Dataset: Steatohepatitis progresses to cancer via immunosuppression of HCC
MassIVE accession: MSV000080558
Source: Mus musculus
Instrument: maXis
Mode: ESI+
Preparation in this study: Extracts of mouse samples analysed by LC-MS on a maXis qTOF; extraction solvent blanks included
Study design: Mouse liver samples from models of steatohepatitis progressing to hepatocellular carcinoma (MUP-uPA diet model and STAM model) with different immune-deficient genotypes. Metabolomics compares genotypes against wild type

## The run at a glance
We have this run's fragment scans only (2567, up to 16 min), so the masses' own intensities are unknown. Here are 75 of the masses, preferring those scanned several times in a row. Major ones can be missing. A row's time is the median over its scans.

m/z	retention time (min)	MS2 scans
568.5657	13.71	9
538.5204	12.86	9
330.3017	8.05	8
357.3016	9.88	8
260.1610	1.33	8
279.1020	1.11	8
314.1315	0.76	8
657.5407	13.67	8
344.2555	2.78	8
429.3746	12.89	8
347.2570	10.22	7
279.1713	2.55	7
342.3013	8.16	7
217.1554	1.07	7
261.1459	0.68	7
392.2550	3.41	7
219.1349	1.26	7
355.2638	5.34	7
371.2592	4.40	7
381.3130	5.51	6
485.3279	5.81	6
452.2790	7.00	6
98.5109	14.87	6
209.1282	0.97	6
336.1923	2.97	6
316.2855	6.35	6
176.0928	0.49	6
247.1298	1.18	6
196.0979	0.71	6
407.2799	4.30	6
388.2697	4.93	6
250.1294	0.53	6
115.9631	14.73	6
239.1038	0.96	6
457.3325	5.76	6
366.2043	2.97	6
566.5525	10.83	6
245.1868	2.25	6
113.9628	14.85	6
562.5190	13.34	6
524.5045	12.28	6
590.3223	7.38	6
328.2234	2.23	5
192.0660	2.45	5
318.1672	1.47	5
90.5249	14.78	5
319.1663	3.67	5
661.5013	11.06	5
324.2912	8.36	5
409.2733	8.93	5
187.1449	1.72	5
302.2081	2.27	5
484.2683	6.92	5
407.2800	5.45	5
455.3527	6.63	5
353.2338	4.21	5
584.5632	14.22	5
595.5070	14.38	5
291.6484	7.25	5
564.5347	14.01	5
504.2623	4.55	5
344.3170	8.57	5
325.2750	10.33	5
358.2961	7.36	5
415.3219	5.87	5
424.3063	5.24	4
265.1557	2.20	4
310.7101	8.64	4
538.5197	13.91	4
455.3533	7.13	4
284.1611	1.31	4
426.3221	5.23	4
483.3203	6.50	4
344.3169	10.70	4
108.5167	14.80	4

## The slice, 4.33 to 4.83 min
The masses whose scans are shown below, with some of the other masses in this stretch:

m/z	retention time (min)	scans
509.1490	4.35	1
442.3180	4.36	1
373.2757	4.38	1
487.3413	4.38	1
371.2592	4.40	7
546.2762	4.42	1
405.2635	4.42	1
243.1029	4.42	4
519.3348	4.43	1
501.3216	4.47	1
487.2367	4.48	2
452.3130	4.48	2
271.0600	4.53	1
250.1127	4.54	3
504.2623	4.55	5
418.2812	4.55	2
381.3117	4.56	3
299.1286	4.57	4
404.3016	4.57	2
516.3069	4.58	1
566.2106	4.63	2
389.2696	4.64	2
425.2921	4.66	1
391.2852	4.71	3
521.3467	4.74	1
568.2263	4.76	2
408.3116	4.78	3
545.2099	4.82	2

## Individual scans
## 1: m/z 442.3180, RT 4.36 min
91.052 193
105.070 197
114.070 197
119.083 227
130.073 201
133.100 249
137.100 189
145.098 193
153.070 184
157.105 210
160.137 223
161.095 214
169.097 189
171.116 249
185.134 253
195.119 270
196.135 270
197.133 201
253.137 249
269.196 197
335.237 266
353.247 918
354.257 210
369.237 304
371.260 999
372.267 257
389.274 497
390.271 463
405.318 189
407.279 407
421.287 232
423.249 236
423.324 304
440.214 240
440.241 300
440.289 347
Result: Ion formula probably C24H44NO6+.

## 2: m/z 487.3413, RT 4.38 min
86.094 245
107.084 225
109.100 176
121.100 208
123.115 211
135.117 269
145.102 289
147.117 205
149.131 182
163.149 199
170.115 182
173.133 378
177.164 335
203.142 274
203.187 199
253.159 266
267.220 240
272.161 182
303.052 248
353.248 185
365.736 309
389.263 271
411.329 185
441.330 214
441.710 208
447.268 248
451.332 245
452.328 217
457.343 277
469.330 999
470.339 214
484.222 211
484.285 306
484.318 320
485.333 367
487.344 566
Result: Ion formula probably C30H47O5+.

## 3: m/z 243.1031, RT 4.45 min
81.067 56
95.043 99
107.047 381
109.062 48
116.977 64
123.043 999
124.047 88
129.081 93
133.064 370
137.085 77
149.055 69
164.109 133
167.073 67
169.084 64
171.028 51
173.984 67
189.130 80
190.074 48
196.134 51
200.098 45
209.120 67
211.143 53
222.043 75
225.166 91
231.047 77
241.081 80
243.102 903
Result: Ion formula C15H15O3+; adduct and structure open.
Structure candidates for C15H14O3 [M+H]+, most likely first:
Equol, Oc1ccc(C2COc3cc(O)ccc3C2)cc1 (0.16)
4-[3-(2-hydroxyphenyl)prop-1-enyl]benzene-1,3-diol, Oc1ccc(C=CCc2ccccc2O)c(O)c1 (0.06)
4-[3-(4-hydroxyphenyl)prop-1-enyl]benzene-1,2-diol, Oc1ccc(CC=Cc2ccc(O)c(O)c2)cc1 (0.03)
not listed (0.75)

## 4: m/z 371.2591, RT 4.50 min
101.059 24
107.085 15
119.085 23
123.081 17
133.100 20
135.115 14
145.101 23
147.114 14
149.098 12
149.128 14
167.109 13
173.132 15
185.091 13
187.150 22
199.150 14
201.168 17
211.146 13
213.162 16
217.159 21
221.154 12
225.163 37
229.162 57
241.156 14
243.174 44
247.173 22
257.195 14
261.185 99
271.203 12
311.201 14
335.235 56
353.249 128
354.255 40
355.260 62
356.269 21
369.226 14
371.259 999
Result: Ion formula C24H35O3+; adduct and structure open.

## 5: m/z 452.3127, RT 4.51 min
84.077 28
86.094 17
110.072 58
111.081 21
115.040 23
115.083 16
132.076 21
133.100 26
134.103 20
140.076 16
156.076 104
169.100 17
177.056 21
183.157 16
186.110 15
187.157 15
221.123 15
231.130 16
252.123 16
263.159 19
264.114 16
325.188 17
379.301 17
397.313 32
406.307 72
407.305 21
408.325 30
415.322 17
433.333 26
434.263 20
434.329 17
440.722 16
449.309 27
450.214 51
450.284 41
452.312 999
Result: Ion formula probably C24H42N3O5+. A better scan would help confirm this.

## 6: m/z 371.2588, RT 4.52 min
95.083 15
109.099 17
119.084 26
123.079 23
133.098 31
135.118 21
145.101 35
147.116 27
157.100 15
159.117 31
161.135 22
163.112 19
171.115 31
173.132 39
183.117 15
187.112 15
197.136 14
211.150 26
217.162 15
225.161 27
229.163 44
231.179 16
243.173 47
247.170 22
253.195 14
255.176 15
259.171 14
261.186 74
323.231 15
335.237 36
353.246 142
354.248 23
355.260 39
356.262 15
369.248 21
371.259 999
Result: Ion formula C24H35O3+; adduct and structure open. Class: Steroids and steroid derivatives.

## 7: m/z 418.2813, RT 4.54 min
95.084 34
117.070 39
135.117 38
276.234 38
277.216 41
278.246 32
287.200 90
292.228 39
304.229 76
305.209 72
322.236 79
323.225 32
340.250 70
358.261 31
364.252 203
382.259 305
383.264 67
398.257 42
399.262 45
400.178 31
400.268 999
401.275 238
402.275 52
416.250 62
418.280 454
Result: Likely formula C21H39NO7 ([M+H]+, ion C21H40NO7+).
Structure candidates for C21H39NO7 [M+H]+, most likely first:
Sphingofungin E, CCCCCCC(=O)CCCCCCC=CC(O)C(O)C(O)C(N)(CO)C(=O)O (0.48)
CCCCCCC(=O)CCCCCCC=CCC(O)C(O)C(N)(C(=O)O)C(O)O (0.05)
not listed (0.47)

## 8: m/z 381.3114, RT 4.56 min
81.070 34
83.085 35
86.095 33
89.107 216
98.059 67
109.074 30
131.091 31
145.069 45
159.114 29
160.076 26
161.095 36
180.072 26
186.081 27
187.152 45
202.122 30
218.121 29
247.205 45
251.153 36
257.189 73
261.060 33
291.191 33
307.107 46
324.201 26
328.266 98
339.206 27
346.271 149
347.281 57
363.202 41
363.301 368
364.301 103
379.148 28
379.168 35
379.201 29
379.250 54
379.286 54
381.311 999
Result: Ion formula C22H41N2O3+; adduct and structure open.

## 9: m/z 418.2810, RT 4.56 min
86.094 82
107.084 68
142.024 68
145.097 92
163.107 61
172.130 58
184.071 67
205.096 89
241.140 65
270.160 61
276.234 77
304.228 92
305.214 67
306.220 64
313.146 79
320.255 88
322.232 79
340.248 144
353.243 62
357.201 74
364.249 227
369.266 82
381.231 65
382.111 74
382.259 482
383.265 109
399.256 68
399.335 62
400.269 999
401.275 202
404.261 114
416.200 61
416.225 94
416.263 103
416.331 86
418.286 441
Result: Ion formula probably C21H40NO7+.
Structure candidates for C21H39NO7 [M+H]+, most likely first:
Sphingofungin E, CCCCCCC(=O)CCCCCCC=CC(O)C(O)C(O)C(N)(CO)C(=O)O (0.42)
not listed (0.58)

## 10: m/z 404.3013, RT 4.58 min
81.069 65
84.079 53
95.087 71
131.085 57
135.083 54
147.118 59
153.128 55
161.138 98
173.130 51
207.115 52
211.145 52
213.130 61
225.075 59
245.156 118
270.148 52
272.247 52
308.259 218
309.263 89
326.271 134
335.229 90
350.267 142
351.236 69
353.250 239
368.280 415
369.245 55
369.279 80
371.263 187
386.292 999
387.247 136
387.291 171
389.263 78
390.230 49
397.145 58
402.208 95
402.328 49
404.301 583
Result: Ion formula probably C21H42NO6+.
Structure candidates for C21H41NO6 [M+H]+, most likely first:
CCCCCCC(=O)CCCCCCCCCC(O)C(O)C(N)(CO)C(=O)O (0.38)
Mycestericin B, CCCCCCC(O)CCCCCCC=CCC(O)C(O)C(N)(CO)C(=O)O (0.13)
not listed (0.49)

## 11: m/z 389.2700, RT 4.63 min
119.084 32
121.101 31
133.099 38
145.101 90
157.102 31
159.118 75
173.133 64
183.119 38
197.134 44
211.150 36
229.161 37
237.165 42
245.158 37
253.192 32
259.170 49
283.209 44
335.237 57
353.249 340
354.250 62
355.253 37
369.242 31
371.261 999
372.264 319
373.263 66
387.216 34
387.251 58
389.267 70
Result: Ion formula C24H37O4+; adduct and structure open. Class: Steroids and steroid derivatives.
Structure candidates, most likely first:
3beta-Hydroxy-11-oxo-5beta-chol-8-en-24-oic Acid, CC(CCC(=O)O)C1CCC2C3=C(C(=O)CC21C)C1(C)CCC(O)CC1CC3 as [M+H]+ (0.04)
3,12-Diketocholanic acid, CC(CCC(=O)O)C1CCC2C3CCC4CC(=O)CCC4(C)C3CC(=O)C12C as [M+H]+ (0.04)
3beta,7alpha,12alpha-Trihydroxychol-5-en-24-oic Acid, CC(CCC(=O)O)C1CCC2C3C(O)C=C4CC(O)CCC4(C)C3CC(O)C12C as [M+H-H2O]+ (0.03)
not listed (0.89)

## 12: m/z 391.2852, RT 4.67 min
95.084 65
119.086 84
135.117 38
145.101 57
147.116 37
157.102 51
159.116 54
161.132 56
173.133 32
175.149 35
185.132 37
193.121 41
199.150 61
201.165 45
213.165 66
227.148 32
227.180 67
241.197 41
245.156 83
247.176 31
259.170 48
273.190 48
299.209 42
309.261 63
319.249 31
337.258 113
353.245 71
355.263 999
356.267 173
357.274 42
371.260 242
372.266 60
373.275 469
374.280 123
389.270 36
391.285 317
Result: Ion formula C24H39O4+; adduct and structure open.

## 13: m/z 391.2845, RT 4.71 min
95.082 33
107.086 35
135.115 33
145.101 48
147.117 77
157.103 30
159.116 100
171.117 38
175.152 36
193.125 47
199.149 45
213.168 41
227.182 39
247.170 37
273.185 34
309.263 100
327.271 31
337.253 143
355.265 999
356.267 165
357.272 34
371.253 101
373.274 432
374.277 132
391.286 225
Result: Ion formula C24H39O4+; adduct and structure open.

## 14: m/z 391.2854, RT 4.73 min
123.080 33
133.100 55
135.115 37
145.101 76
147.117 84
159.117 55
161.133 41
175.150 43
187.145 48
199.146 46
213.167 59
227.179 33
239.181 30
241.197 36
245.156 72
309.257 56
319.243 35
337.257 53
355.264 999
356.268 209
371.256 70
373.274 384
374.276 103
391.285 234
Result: Ion formula C24H39O4+; adduct and structure open.

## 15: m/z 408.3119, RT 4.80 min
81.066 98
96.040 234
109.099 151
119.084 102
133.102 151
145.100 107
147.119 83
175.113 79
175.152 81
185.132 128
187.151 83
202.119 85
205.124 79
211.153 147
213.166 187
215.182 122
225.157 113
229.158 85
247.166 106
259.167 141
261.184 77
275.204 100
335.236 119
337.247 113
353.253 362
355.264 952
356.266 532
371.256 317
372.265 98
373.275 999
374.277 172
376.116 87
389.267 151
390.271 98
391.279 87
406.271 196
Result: Ion formula C24H42NO4+; adduct and structure open.

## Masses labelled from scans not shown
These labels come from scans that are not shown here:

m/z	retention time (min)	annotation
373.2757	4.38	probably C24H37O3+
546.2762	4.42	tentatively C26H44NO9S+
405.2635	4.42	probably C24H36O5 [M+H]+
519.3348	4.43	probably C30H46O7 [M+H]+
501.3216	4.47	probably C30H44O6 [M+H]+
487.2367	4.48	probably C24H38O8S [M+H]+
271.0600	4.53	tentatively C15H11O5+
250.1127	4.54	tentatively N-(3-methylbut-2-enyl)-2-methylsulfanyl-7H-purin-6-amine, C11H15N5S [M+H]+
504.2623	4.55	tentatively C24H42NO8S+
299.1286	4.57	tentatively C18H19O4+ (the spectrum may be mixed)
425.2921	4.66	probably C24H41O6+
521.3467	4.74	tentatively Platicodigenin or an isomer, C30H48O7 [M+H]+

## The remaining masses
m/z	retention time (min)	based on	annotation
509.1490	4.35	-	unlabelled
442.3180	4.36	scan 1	tentatively C24H44NO6+
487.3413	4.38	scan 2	tentatively C30H47O5+
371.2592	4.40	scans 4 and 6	C24H35O3+
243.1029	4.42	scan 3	C15H15O3+
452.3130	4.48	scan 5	tentatively C24H42N3O5+
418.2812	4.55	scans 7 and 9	probably C21H39NO7 [M+H]+
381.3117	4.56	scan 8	C22H41N2O3+
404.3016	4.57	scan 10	tentatively C21H42NO6+
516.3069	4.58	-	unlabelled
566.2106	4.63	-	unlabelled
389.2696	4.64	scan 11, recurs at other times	C24H37O4+ (perhaps background, or a peak's tail)
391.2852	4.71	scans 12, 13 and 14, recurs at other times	C24H39O4+ (perhaps background, or a peak's tail)
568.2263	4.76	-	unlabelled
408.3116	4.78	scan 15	C24H42NO4+
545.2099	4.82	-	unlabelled